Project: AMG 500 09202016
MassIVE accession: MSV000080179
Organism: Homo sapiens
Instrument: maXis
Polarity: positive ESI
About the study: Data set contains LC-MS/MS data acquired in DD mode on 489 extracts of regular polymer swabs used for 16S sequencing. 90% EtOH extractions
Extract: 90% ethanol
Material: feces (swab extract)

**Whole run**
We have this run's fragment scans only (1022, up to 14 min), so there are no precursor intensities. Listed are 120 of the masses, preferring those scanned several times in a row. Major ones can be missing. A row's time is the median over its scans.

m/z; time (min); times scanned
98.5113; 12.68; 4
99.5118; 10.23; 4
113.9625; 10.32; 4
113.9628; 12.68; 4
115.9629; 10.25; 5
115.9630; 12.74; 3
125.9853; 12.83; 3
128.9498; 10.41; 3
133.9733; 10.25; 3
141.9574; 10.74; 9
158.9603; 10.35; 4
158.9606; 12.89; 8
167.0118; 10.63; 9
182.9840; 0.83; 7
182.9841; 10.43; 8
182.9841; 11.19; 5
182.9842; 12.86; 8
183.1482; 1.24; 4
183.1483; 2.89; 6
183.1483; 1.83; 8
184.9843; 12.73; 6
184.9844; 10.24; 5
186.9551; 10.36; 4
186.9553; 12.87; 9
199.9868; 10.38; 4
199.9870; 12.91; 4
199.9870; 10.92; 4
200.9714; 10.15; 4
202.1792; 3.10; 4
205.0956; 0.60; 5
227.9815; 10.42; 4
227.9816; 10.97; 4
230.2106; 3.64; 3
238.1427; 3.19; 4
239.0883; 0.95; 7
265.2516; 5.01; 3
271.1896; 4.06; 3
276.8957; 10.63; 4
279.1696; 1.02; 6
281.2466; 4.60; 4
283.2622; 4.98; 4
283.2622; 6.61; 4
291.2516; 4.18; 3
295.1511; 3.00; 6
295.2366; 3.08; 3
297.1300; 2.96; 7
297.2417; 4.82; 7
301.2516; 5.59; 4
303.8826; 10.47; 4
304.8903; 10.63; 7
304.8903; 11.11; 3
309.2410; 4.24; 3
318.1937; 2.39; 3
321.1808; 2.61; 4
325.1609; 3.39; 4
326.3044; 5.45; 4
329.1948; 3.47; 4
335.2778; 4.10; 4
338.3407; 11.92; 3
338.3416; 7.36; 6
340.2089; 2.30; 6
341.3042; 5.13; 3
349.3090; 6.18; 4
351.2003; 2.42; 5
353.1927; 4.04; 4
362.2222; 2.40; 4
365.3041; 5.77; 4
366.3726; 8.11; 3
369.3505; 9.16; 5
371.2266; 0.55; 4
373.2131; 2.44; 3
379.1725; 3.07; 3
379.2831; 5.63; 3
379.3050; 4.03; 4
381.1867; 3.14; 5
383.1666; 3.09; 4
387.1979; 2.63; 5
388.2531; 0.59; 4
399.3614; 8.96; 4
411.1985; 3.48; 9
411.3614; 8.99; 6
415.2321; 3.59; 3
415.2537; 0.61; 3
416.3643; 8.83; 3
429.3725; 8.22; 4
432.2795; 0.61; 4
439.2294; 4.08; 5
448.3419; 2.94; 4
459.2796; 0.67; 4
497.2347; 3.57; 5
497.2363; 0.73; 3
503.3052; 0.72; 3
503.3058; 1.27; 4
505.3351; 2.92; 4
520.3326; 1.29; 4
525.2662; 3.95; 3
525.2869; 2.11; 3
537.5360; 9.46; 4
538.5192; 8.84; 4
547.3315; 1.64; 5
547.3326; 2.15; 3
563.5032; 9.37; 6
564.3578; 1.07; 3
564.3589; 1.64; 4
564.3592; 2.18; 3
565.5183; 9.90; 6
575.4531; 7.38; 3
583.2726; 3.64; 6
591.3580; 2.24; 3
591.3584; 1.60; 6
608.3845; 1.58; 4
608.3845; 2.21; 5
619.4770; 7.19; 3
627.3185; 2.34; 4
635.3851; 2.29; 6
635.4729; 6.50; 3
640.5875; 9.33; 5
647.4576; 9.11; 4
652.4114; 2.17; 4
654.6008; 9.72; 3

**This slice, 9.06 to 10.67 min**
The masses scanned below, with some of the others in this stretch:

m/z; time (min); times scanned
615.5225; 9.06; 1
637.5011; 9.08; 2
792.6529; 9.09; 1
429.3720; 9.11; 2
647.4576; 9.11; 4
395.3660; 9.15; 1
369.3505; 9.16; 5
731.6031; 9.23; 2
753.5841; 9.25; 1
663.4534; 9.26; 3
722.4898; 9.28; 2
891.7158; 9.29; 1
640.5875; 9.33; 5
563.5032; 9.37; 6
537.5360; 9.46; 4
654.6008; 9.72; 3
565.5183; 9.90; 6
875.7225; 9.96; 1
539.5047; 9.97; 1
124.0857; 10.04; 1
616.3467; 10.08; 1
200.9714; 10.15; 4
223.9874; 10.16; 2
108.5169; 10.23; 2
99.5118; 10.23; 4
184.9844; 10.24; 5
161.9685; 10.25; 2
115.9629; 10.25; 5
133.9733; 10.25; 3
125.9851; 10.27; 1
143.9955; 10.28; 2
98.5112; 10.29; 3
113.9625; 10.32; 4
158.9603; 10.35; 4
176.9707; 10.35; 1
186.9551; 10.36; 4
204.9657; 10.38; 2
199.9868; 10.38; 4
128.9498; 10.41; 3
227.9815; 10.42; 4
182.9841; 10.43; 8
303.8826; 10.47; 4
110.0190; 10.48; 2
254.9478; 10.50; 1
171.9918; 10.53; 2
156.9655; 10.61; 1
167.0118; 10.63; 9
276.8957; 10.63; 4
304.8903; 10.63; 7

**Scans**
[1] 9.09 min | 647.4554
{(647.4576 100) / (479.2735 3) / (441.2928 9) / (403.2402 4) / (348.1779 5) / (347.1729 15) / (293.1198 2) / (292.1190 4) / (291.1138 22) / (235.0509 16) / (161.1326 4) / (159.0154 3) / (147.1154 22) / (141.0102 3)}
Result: Ion formula C42H64O3P+; adduct and structure open. A better scan would help confirm this.

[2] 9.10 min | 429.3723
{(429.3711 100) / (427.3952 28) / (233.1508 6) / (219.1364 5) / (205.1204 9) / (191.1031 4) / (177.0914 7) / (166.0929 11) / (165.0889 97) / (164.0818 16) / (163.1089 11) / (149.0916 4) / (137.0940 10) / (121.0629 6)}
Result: Ion formula C29H49O2+; adduct and structure open. A better scan would help confirm this. Confidence 0.97.
Peaks:
164.0818 C10H12O2+•
165.0889 C10H13O2+
205.1204 C13H17O2+
219.1364 C14H19O2+
429.3711 C29H49O2+ precursor

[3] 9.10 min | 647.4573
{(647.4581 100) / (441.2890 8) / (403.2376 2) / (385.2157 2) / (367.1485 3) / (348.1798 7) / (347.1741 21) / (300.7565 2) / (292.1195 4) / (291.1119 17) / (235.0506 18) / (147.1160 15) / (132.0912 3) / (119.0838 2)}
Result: Fragments with one fitting formula: 147.1160 C11H15+.

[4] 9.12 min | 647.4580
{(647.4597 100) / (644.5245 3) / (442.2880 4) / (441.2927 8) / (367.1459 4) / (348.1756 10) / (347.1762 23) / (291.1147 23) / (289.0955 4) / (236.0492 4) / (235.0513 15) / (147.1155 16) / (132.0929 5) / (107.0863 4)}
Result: Fragments with one fitting formula: 147.1155 C11H15+.

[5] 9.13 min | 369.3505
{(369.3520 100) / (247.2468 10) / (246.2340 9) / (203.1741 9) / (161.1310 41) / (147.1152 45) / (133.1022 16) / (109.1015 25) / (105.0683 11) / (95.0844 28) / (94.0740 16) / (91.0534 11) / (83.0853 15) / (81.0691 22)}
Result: Ranked ion formulas (unconfirmed): C27H45+, score 0.59. Assuming C27H45+: peaks explained: 161.1310 C12H17+, 147.1152 C11H15+, 105.0683 C8H9+, 95.0844 C7H11+, 91.0534 C7H7+, 83.0853 C6H11+, 81.0691 C6H9+.

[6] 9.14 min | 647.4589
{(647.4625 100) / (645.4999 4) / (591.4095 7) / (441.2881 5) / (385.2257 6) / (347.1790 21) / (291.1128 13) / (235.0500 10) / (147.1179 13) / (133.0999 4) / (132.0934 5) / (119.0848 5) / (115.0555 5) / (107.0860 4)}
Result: Fragments with one fitting formula: 133.0999 C10H13+, 119.0848 C9H11+.

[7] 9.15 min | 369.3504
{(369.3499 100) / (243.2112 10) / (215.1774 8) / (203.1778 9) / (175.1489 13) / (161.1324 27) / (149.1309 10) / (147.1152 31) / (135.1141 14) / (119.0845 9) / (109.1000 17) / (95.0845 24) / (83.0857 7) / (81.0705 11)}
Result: Ion formula C27H45+; adduct and structure open. Confidence 1.00.
Ranked candidates:
Cholestan-3-One, CC(C)CCCC(C)C1CCC2C3CCC4CC(=O)CCC4(C)C3CCC12C as [M+H-H2O]+ 0.14
5-beta-cholestan-3-beta,6-beta-diol, CC(C)CCCC(C)C1CCC2C3CC(O)C4CC(O)CCC4(C)C3CCC12C as [M+H-2H2O]+ 0.05
CC(C)CCCC(C)C1CCC2C3CCC4CC(O)CC(O)C4(C)C3CCC12C as [M+H-2H2O]+ 0.05
5alpha-Hydroxycholesterol, CC(C)CCCC(C)C1CCC2C3CCC4(O)CC(O)CCC4(C)C3CCC12C as [M+H-2H2O]+ 0.03
5beta-cholestane-3alpha,7alpha-diol, CC(C)CCCC(C)C1CCC2C3C(O)CC4CC(O)CCC4(C)C3CCC12C as [M+H-2H2O]+ 0.03
not listed 0.70
Peaks:
83.0857 C6H11+
95.0845 C7H11+
109.1000 C8H13+
119.0845 C9H11+
147.1152 C11H15+
149.1309 C11H17+
203.1778 C15H23+ (loss of C12H22)
215.1774 C16H23+ (loss of C11H22)
369.3499 C27H45+ precursor

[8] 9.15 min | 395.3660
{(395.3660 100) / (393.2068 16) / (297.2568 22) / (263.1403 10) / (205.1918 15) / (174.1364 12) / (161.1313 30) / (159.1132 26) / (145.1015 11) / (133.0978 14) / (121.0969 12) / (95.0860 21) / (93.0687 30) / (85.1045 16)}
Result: Ion formula C29H47+; adduct and structure open.

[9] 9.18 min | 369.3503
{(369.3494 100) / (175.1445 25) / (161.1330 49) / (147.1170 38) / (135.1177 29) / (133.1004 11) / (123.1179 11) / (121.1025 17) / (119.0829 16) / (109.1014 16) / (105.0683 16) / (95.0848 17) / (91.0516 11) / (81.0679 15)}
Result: Ion formula C27H45+; adduct and structure open.

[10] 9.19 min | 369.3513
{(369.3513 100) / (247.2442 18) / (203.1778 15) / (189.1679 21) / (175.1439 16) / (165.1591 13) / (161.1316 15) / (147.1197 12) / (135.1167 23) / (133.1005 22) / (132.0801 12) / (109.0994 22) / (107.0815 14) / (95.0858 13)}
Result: Fragments with one fitting formula: 161.1316 C12H17+, 133.1005 C10H13+, 132.0801 C9H10N+.

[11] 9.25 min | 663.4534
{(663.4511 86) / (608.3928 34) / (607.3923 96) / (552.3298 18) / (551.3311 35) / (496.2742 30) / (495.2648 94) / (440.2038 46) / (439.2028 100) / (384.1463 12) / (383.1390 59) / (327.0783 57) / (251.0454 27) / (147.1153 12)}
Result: Likely Tris(2,4-di-tert-butylphenyl)phosphate, CC(C)(C)c1ccc(OP(=O)(Oc2ccc(C(C)(C)C)cc2C(C)(C)C)Oc2ccc(C(C)(C)C)cc2C(C)(C)C)c(C(C)(C)C)c1 (C42H63O4P, [M+H]+).

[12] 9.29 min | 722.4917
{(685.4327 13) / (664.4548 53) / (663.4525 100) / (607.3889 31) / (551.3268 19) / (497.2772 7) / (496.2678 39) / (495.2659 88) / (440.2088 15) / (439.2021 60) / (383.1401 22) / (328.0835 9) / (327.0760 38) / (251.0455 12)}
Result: Best ion formula, uncertain: C44H69NO5P+.

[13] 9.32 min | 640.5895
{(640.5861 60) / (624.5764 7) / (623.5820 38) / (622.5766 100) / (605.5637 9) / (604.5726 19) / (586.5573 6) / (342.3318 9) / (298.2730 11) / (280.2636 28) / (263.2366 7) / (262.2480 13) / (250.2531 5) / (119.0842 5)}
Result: Losses from the precursor: H2O to 622.5766. Fragments with one fitting formula: 119.0842 C9H11+.

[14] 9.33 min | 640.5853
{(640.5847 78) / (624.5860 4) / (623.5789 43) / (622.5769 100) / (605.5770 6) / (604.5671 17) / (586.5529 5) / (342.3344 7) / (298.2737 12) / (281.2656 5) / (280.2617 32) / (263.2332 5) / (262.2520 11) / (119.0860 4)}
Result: Best ion formula, uncertain: C39H78NO5+. A better scan would help confirm this.

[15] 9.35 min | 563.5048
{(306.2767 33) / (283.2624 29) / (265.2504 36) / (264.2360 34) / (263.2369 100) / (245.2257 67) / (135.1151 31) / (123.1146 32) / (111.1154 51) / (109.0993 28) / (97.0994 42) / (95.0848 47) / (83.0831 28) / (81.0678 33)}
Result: Best ion formula, uncertain: C36H67O4+. A better scan would help confirm this.

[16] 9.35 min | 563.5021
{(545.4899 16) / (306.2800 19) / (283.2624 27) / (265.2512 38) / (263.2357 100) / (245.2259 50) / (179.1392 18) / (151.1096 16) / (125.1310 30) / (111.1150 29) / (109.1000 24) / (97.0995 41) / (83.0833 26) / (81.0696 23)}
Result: Best ion formula, uncertain: C36H67O4+. A better scan would help confirm this. Confidence 0.88.
Peaks:
81.0696 C6H9+
97.0995 C7H13+
109.1000 C8H13+
111.1150 C8H15+
125.1310 C9H17+
151.1096 C10H15O+
263.2357 C18H31O+
265.2512 C18H33O+
545.4899 C36H65O3+ (loss of H2O)

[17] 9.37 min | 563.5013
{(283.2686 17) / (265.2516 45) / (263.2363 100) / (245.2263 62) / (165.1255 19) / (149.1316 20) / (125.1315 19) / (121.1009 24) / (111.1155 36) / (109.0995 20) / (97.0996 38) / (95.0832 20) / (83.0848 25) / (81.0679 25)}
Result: Best ion formula, uncertain: C36H67O4+. A better scan would help confirm this.

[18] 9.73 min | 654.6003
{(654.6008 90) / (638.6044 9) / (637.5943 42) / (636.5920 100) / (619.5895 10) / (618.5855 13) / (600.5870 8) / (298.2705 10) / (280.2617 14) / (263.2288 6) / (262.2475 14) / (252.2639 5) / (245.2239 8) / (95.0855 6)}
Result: Ion formula C40H80NO5+; adduct and structure open. A better scan would help confirm this.

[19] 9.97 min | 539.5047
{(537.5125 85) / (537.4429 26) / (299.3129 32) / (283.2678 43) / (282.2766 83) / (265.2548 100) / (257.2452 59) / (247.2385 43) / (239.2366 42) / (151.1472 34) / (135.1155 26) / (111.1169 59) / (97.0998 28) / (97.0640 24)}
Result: Ion formula C34H67O4+; adduct and structure open. A better scan would help confirm this. Much of the strong signal is not assigned to this ion.

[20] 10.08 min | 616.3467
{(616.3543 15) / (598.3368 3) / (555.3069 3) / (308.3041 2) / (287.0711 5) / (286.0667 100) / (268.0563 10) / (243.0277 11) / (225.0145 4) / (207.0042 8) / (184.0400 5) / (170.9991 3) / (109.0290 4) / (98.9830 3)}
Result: Best ion formula, uncertain: C27H55NO12P+. Confidence 0.81. Class: Glycerophospholipids.
Peaks:
207.0042 C6H8O6P+
243.0277 C13H7O5+
268.0563 C8H15NO7P+
286.0667 C8H17NO8P+

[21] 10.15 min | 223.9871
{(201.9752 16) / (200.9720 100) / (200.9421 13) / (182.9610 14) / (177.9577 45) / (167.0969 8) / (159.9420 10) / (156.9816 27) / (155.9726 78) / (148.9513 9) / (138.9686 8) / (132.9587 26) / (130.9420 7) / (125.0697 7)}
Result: Likely inorganic or metal-containing ion. Confidence 0.80.

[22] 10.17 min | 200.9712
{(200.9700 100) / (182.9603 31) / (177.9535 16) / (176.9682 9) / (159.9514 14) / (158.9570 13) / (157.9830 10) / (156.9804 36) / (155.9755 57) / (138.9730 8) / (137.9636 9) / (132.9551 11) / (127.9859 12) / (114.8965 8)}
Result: Best ion formula, uncertain: C9H3ClNaO2+. A better scan would help confirm this.

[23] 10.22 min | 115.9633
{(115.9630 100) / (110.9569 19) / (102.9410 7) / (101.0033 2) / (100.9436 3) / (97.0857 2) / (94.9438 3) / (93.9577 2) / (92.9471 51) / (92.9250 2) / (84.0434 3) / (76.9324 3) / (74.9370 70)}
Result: Likely inorganic or metal-containing ion. Confidence 0.80.

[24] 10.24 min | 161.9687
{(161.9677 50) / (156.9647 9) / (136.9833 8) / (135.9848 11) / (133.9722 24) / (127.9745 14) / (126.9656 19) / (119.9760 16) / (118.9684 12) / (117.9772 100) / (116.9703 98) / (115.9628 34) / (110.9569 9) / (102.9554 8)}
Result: Likely inorganic or metal-containing ion. Confidence 0.80.

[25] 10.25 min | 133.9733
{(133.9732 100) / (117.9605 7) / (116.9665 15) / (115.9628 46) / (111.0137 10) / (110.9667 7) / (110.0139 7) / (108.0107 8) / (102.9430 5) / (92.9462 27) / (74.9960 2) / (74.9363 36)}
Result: Likely inorganic or metal-containing ion. Confidence 0.80.

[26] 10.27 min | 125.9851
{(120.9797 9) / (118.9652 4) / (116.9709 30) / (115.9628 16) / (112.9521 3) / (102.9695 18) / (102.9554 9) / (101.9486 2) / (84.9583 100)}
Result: Likely inorganic or metal-containing ion. Confidence 0.80.

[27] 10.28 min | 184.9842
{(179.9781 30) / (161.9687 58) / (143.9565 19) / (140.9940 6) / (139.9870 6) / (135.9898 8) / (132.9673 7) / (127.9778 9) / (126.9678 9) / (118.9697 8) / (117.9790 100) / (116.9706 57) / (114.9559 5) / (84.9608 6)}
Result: Likely inorganic or metal-containing ion. Confidence 0.80.

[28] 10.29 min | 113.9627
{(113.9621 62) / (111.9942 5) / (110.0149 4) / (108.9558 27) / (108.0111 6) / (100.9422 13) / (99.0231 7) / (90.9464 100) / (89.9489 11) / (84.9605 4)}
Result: Likely inorganic or metal-containing ion. Confidence 0.80.

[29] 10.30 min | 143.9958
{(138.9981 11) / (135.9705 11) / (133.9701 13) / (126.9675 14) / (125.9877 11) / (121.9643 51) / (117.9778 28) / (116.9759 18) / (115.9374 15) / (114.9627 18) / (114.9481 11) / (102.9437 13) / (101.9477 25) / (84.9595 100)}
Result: Likely inorganic or metal-containing ion. Confidence 0.65.

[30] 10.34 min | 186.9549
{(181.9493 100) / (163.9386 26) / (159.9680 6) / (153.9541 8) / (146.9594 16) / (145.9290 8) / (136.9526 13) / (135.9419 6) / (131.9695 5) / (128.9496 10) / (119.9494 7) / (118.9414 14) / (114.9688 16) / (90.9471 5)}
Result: Likely inorganic or metal-containing ion. Confidence 0.80.

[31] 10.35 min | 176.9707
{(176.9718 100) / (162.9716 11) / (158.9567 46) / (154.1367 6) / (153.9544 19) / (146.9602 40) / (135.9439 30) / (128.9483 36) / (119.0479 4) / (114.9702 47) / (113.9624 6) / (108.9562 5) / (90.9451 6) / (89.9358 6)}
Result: Likely inorganic or metal-containing ion. Confidence 0.80.

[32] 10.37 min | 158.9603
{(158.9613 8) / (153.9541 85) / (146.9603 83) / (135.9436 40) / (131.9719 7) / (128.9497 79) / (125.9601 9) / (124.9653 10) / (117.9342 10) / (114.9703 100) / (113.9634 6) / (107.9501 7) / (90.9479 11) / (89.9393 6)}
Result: Likely inorganic or metal-containing ion. Confidence 0.80.

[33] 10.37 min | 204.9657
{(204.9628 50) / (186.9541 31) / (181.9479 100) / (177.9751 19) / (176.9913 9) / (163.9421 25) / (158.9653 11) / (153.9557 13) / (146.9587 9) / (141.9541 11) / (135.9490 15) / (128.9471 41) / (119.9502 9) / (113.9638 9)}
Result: Likely inorganic or metal-containing ion. Confidence 0.80.

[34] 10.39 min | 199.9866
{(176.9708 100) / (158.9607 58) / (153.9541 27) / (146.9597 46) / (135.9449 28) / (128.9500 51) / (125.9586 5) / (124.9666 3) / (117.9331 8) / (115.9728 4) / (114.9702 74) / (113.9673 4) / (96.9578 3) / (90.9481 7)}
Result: Likely inorganic or metal-containing ion. Confidence 0.80.

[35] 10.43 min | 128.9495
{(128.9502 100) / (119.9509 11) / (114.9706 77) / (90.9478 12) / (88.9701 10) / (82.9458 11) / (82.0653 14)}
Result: Likely inorganic or metal-containing ion. Confidence 0.80.

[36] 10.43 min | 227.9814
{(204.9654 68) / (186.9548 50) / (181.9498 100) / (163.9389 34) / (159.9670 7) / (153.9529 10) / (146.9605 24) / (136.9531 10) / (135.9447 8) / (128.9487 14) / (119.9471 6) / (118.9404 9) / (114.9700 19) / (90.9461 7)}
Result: Likely inorganic or metal-containing ion. Confidence 0.80.

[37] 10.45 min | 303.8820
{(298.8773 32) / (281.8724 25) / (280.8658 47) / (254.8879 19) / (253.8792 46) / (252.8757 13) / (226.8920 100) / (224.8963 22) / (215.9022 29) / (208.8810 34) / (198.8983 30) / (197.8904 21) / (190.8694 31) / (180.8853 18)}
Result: Likely inorganic or metal-containing ion. Confidence 0.80.

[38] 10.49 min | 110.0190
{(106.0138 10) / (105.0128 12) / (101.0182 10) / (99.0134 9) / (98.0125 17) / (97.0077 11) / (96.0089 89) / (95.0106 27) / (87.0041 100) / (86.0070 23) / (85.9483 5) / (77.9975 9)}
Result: Likely inorganic or metal-containing ion. A better scan would help confirm this. Confidence 0.80.

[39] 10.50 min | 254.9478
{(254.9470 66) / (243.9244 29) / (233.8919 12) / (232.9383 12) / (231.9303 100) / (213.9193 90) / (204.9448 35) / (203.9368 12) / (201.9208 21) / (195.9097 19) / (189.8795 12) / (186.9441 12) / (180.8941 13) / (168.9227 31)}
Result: Likely inorganic or metal-containing ion. Confidence 0.65.

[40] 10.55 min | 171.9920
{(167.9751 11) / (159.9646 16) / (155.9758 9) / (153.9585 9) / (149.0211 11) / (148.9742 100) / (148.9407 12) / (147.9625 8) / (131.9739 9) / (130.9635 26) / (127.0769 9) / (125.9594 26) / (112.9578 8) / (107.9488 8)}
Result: Likely inorganic or metal-containing ion. Confidence 0.65.

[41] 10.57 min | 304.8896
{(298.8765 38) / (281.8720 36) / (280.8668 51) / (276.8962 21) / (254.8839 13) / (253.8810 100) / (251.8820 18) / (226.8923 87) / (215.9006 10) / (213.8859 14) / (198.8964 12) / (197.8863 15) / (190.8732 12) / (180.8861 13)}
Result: Likely inorganic or metal-containing ion. Confidence 0.80.

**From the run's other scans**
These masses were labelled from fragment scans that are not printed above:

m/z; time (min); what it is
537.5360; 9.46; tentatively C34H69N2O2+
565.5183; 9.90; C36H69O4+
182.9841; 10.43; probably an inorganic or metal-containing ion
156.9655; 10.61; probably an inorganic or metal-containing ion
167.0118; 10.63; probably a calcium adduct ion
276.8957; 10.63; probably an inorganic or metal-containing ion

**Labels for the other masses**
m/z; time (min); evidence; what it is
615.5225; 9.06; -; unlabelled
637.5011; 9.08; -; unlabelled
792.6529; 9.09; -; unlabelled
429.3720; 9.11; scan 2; probably C29H49O2+
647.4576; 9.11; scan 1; probably C42H64O3P+
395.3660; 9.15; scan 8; probably C29H47+
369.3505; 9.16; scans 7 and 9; C27H45+
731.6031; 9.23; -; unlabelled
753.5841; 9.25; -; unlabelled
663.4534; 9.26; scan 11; likely Tris(2,4-di-tert-butylphenyl)phosphate, C42H63O4P [M+H]+, usually a lab contaminant
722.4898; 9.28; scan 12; tentatively C44H69NO5P+
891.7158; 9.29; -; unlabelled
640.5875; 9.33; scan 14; tentatively C39H78NO5+
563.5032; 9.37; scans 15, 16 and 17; tentatively C36H67O4+
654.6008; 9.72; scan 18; probably C40H80NO5+
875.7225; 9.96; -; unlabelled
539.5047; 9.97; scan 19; probably C34H67O4+ (the spectrum may be mixed)
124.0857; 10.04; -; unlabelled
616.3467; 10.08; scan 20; tentatively C27H55NO12P+
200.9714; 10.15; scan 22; tentatively C9H3ClNaO2+
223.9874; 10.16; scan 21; probably an inorganic or metal-containing ion
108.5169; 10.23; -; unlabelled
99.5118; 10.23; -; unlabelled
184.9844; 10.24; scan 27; probably an inorganic or metal-containing ion
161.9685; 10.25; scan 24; probably an inorganic or metal-containing ion
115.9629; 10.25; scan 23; probably an inorganic or metal-containing ion
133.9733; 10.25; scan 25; probably an inorganic or metal-containing ion
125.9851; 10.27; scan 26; probably an inorganic or metal-containing ion
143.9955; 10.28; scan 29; probably an inorganic or metal-containing ion
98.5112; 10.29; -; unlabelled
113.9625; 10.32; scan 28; probably an inorganic or metal-containing ion
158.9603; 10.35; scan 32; probably an inorganic or metal-containing ion
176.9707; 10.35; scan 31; probably an inorganic or metal-containing ion
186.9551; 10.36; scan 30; probably an inorganic or metal-containing ion
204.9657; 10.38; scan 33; probably an inorganic or metal-containing ion
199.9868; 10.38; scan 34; probably an inorganic or metal-containing ion
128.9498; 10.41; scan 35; probably an inorganic or metal-containing ion
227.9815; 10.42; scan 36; probably an inorganic or metal-containing ion
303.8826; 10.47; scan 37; probably an inorganic or metal-containing ion
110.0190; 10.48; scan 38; probably an inorganic or metal-containing ion
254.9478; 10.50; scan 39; probably an inorganic or metal-containing ion
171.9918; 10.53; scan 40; probably an inorganic or metal-containing ion
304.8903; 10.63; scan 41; probably an inorganic or metal-containing ion